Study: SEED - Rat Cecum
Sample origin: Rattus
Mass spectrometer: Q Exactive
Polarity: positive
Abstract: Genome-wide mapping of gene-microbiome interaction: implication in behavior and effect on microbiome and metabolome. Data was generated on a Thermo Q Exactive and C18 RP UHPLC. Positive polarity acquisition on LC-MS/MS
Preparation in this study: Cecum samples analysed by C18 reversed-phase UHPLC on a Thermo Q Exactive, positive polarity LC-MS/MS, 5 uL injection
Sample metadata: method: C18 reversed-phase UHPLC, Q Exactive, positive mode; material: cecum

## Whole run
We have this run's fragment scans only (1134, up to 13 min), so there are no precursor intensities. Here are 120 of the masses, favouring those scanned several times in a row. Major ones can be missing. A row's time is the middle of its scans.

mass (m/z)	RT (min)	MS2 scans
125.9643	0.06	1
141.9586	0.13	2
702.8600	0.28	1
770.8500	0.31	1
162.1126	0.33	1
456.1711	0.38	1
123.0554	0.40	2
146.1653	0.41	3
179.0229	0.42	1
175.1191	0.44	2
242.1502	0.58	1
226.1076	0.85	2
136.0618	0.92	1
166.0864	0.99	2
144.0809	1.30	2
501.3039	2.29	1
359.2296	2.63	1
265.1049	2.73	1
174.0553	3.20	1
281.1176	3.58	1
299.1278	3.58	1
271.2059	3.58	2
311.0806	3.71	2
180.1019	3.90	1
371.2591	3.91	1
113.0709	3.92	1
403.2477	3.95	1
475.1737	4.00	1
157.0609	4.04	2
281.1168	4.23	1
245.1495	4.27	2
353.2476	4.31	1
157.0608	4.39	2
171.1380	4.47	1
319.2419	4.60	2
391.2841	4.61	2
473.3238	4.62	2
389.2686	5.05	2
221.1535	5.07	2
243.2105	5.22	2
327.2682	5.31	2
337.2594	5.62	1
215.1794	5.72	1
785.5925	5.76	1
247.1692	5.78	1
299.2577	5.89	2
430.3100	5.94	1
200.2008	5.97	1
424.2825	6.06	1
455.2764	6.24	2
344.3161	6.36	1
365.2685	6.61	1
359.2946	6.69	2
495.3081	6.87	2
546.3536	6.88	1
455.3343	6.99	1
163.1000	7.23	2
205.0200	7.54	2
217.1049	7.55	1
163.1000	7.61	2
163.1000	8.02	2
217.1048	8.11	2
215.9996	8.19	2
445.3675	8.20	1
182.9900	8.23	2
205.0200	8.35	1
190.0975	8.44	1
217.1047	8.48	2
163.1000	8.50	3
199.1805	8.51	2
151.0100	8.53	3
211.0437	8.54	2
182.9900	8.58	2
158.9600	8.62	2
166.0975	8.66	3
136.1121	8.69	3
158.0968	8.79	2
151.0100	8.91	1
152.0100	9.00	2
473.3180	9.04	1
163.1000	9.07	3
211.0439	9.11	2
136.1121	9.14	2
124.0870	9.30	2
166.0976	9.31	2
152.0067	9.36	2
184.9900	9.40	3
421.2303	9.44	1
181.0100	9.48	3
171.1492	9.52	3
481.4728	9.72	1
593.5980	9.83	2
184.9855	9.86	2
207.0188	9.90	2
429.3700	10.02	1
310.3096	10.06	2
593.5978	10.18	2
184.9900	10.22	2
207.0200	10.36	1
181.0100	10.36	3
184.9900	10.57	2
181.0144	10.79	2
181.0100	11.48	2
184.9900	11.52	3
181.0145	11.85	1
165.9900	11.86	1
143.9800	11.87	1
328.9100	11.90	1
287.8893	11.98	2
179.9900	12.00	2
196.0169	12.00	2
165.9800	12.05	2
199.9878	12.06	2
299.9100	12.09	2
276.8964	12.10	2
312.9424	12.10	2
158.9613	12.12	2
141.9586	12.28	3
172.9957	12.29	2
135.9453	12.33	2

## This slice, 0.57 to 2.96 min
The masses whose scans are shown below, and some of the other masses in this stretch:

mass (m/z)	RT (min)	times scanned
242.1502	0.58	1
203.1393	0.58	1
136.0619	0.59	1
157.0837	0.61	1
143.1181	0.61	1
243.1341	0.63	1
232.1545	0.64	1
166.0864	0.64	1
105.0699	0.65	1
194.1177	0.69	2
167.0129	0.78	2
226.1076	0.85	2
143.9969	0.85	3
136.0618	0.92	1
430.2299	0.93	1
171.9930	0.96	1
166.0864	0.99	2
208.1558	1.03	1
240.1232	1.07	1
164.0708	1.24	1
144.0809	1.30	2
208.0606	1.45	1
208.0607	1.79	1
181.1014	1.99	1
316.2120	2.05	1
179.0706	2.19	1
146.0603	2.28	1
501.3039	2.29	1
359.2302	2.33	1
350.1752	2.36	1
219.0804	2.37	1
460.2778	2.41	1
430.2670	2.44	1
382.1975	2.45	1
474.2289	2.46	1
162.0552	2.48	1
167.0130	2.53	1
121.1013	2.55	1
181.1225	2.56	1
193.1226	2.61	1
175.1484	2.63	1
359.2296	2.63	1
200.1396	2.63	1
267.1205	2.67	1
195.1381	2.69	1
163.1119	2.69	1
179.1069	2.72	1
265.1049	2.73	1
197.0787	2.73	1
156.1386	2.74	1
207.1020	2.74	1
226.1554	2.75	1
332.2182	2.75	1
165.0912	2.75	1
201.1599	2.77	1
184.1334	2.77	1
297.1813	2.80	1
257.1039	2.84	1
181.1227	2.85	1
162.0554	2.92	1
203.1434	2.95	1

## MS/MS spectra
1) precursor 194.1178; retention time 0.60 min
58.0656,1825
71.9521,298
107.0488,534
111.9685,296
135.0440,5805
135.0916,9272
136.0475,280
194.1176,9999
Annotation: Tentative composition C11H16NO2+.

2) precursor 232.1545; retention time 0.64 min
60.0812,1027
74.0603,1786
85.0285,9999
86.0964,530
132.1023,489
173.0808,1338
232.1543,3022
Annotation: C11H21NO4, seen as [M+H]+: CAR 4:0. Branching and the place of the chain on the backbone are not determined.
Annotated peaks:
  m/z 232.1543 C11H22NO4+ (precursor)
  m/z 173.0808 C8H13O4+
  m/z 85.0285 C4H5O2+
  m/z 60.0812 C3H10N+

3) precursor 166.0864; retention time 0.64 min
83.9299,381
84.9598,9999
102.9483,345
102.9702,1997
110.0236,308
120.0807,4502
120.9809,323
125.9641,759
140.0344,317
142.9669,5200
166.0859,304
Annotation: Ion formula C9H12NO2+; adduct and structure open. Some main peaks are unassigned, so the spectrum may be mixed.

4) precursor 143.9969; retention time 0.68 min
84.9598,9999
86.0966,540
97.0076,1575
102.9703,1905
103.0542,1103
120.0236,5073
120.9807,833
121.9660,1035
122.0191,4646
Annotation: Likely inorganic or metal-containing ion. This scan alone may not settle the call.

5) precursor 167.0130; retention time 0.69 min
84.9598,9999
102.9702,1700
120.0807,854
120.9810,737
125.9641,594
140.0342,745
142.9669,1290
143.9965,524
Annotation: Likely inorganic or metal-containing ion.

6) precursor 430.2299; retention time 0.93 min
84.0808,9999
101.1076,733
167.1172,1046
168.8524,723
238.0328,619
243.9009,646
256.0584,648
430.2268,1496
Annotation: Fragments with one fitting formula: 101.1076 C5H13N2+, 84.0808 C5H10N+.

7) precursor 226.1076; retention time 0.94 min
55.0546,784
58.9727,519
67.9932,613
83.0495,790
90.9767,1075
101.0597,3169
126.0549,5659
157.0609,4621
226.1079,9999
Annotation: Tentative composition C11H16NO4+.
Annotated peaks:
  m/z 226.1079 C11H16NO4+ (precursor)
  m/z 126.0549 C6H8NO2+
  m/z 101.0597 C5H9O2+
  m/z 83.0495 C5H7O+
  m/z 55.0546 C4H7+
Ranked candidates for C11H15NO4 [M+H]+:
  5-(3-hydroxy-2-methyl-4-oxo-1-pyridinyl)pentanoic acid, Cc1c(O)c(=O)ccn1CCCCC(=O)O, p=35%
  not listed, p=65%

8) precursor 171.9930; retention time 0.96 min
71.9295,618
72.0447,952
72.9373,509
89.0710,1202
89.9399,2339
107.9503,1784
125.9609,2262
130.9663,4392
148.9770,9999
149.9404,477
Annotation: Likely inorganic or metal-containing ion.

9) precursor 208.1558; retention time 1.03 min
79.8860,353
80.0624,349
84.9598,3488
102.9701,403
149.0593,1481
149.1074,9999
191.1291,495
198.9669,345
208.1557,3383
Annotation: Tentative composition C10H18N5+.
Annotated peaks:
  m/z 208.1557 C10H18N5+ (precursor)
  m/z 191.1291 C10H15N4+
  m/z 149.1074 C9H13N2+

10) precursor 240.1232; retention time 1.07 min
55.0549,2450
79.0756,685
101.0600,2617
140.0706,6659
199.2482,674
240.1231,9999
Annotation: Likely formula C12H17NO4 ([M+H]+, ion C12H18NO4+).
Annotated peaks:
  m/z 240.1231 C12H18NO4+ (precursor)
  m/z 140.0706 C7H10NO2+
  m/z 101.0600 C5H9O2+
  m/z 55.0549 C4H7+

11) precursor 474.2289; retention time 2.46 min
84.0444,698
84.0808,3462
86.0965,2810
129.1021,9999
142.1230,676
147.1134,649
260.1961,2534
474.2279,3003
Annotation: Fragments with one fitting formula: 142.1230 C8H16NO+, 129.1021 C6H13N2O+, 86.0965 C5H12N+, 84.0808 C5H10N+, 84.0444 C4H6NO+.

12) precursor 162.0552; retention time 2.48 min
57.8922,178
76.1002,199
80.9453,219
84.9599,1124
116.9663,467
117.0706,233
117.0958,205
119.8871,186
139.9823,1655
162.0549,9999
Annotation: Tentative composition C9H8NO2+. This scan alone may not settle the call.

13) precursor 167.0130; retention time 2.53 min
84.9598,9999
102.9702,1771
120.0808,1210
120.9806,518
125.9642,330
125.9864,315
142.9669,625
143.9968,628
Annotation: Likely calcium adduct ion: CaC5H7N2O2+.

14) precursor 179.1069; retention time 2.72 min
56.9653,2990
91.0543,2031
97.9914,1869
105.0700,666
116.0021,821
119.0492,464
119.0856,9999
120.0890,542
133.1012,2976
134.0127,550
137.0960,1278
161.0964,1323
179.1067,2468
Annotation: Likely formula C11H14O2 ([M+H]+, ion C11H15O2+).
Annotated peaks:
  m/z 179.1067 C11H15O2+ (precursor)
  m/z 161.0964 C11H13O+
  m/z 137.0960 C9H13O+
  m/z 133.1012 C10H13+
  m/z 119.0856 C9H11+
  m/z 119.0492 C8H7O+
  m/z 105.0700 C8H9+
  m/z 91.0543 C7H7+
Ranked candidates for C11H14O2 [M+H]+:
  3-(4-ethylphenyl)propanoic Acid, CCc1ccc(CCC(=O)O)cc1, p=6%
  2-Phenylpropyl Acetate, CC(=O)OCC(C)c1ccccc1, p=5%
  not listed, p=89%

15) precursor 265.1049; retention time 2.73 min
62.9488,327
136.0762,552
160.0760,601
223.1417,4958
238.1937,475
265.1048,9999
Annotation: Tentative composition C12H18NaO5+. Another ion of the same compound would help confirm this.

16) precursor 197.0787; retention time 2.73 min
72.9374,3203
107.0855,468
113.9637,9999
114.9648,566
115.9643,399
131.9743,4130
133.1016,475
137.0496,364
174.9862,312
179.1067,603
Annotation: Likely inorganic or metal-containing ion.

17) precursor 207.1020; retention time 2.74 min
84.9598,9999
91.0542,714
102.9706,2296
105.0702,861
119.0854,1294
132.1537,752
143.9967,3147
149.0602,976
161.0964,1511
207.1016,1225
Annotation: Likely calcium adduct ion: CaC6H19N2O3+.

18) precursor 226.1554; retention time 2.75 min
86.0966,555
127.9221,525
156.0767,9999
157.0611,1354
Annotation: Likely formula C11H19N3O2 ([M+H]+, ion C11H20N3O2+). This scan alone may not settle the call.
Annotated peaks:
  m/z 156.0767 C6H10N3O2+
  m/z 86.0966 C5H12N+
Ranked candidates for C11H19N3O2 [M+H]+:
  CCCC(C)C1(CC)C(=N)NC(O)=NC1=O, p=31%
  not listed, p=69%

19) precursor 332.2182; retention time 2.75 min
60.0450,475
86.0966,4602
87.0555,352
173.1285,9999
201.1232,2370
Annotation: Likely formula C15H29N3O5 ([M+H]+, ion C15H30N3O5+). Likely class: Carboxylic acids and derivatives.
Annotated peaks:
  m/z 201.1232 C9H17N2O3+
  m/z 173.1285 C8H17N2O2+
  m/z 86.0966 C5H12N+
  m/z 60.0450 C2H6NO+
Ranked candidates for C15H29N3O5 [M+H]+:
  Ser-Ile-Ile, CCC(C)C(NC(=O)C(NC(=O)C(N)CO)C(C)CC)C(=O)O, p=16%
  Ser-Ile-Leu, CCC(C)C(NC(=O)C(N)CO)C(=O)NC(CC(C)C)C(=O)O, p=10%
  Ser-Leu-Leu, CC(C)CC(NC(=O)C(CC(C)C)NC(=O)C(N)CO)C(=O)O, p=4%
  Ser-Leu-Ile, CCC(C)C(NC(=O)C(CC(C)C)NC(=O)C(N)CO)C(=O)O, p=4%
  not listed, p=66%

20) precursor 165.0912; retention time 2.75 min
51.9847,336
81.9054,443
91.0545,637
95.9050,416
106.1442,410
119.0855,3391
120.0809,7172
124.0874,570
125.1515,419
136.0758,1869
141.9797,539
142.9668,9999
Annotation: Losses from the precursor: CH2O2 to 119.0855. Fragments with one fitting formula: 136.0758 C8H10NO+, 120.0809 C8H10N+, 119.0855 C9H11+, 91.0545 C7H7+.

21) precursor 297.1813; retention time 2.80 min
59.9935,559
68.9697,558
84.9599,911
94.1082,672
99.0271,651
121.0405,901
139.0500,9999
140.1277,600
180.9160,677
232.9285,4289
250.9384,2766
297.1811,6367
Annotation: Likely formula C15H24N2O4 ([M+H]+, ion C15H25N2O4+). This scan alone may not settle the call.
Annotated peaks:
  m/z 297.1811 C15H25N2O4+ (precursor)
  m/z 139.0500 C6H7N2O2+
  m/z 121.0405 C6H5N2O+
Ranked candidates for C15H24N2O4 [M+H]+:
  CCOC(=O)c1cnn(C)c1COC1CCCC(OC)C1, p=10%
  not listed, p=90%

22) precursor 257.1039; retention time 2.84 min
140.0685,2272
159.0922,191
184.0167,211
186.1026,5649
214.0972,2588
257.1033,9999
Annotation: Likely Lumiflavin, Cc1cc2nc3c(O)nc(=O)nc-3n(C)c2cc1C (C13H12N4O2, [M+H]+).
Annotated peaks:
  m/z 257.1033 C13H13N4O2+ (precursor)
  m/z 214.0972 C12H12N3O+
  m/z 186.1026 C11H12N3+
  m/z 140.0685 C5H8N4O+•
Ranked candidates for C13H12N4O2 [M+H]+:
  Lumiflavin, Cc1cc2nc3c(O)nc(=O)nc-3n(C)c2cc1C, p=81%
  not listed, p=19%

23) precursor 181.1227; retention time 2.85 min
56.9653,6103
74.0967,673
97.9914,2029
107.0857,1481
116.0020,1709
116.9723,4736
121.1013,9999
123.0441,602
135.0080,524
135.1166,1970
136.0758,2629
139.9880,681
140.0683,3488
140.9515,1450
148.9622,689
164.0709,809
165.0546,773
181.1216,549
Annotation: Likely formula C11H16O2 ([M+H]+, ion C11H17O2+). Some main peaks are unassigned, so the spectrum may be mixed.

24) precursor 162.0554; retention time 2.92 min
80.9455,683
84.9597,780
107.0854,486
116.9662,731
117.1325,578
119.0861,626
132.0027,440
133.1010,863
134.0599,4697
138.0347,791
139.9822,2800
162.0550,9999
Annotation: Tentative composition C9H8NO2+.

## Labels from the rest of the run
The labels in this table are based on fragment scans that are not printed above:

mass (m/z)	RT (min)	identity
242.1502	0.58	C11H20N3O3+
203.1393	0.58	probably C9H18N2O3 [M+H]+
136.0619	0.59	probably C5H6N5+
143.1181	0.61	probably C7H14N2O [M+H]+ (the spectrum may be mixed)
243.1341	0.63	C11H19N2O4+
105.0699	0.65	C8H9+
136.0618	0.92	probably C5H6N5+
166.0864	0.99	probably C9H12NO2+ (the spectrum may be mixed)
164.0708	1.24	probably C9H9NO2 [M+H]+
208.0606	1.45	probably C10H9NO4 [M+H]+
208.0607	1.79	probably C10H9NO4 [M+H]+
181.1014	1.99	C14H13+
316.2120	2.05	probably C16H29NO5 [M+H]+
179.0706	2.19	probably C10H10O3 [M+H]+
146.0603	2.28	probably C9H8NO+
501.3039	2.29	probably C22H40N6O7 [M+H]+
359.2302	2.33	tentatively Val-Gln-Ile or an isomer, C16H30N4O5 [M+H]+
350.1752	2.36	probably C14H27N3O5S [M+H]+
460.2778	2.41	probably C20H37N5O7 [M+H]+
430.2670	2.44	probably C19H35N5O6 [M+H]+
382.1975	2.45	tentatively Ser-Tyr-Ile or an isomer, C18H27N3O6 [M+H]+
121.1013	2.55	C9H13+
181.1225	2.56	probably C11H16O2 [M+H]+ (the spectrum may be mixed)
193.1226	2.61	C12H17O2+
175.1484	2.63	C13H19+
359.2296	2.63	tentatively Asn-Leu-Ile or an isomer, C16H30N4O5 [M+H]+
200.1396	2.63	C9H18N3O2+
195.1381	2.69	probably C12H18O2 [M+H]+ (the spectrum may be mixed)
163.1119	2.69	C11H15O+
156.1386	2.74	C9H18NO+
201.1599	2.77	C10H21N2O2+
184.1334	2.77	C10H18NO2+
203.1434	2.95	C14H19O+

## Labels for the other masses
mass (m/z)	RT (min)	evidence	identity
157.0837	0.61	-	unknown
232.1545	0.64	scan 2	putatively CAR 4:0, C11H21NO4 [M+H]+
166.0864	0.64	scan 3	probably C9H12NO2+ (the spectrum may be mixed)
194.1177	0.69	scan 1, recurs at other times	tentatively C11H16NO2+ (perhaps background, or a peak's tail)
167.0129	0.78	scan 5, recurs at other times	probably an inorganic or metal-containing ion (perhaps background, or a peak's tail)
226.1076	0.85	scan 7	tentatively C11H16NO4+
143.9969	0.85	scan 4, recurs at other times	probably an inorganic or metal-containing ion (perhaps background, or a peak's tail)
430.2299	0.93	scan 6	unknown
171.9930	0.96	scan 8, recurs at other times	probably an inorganic or metal-containing ion (perhaps background, or a peak's tail)
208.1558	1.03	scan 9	tentatively C10H18N5+
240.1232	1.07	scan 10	probably C12H17NO4 [M+H]+
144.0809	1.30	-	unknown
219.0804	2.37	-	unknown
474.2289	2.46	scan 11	unknown
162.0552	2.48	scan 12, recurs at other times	tentatively C9H8NO2+ (perhaps background, or a peak's tail)
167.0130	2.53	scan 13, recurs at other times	probably a calcium adduct ion (perhaps background, or a peak's tail)
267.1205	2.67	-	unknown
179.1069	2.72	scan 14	probably C11H14O2 [M+H]+
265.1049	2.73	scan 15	tentatively C12H18NaO5+
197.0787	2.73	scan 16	probably an inorganic or metal-containing ion
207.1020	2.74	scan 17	probably a calcium adduct ion
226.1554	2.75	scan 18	probably C11H19N3O2 [M+H]+
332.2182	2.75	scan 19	probably C15H29N3O5 [M+H]+
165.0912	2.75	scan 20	unknown
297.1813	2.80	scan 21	probably C15H24N2O4 [M+H]+
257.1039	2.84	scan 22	likely Lumiflavin, C13H12N4O2 [M+H]+
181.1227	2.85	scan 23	probably C11H16O2 [M+H]+ (the spectrum may be mixed)
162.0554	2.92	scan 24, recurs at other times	tentatively C9H8NO2+ (perhaps background, or a peak's tail)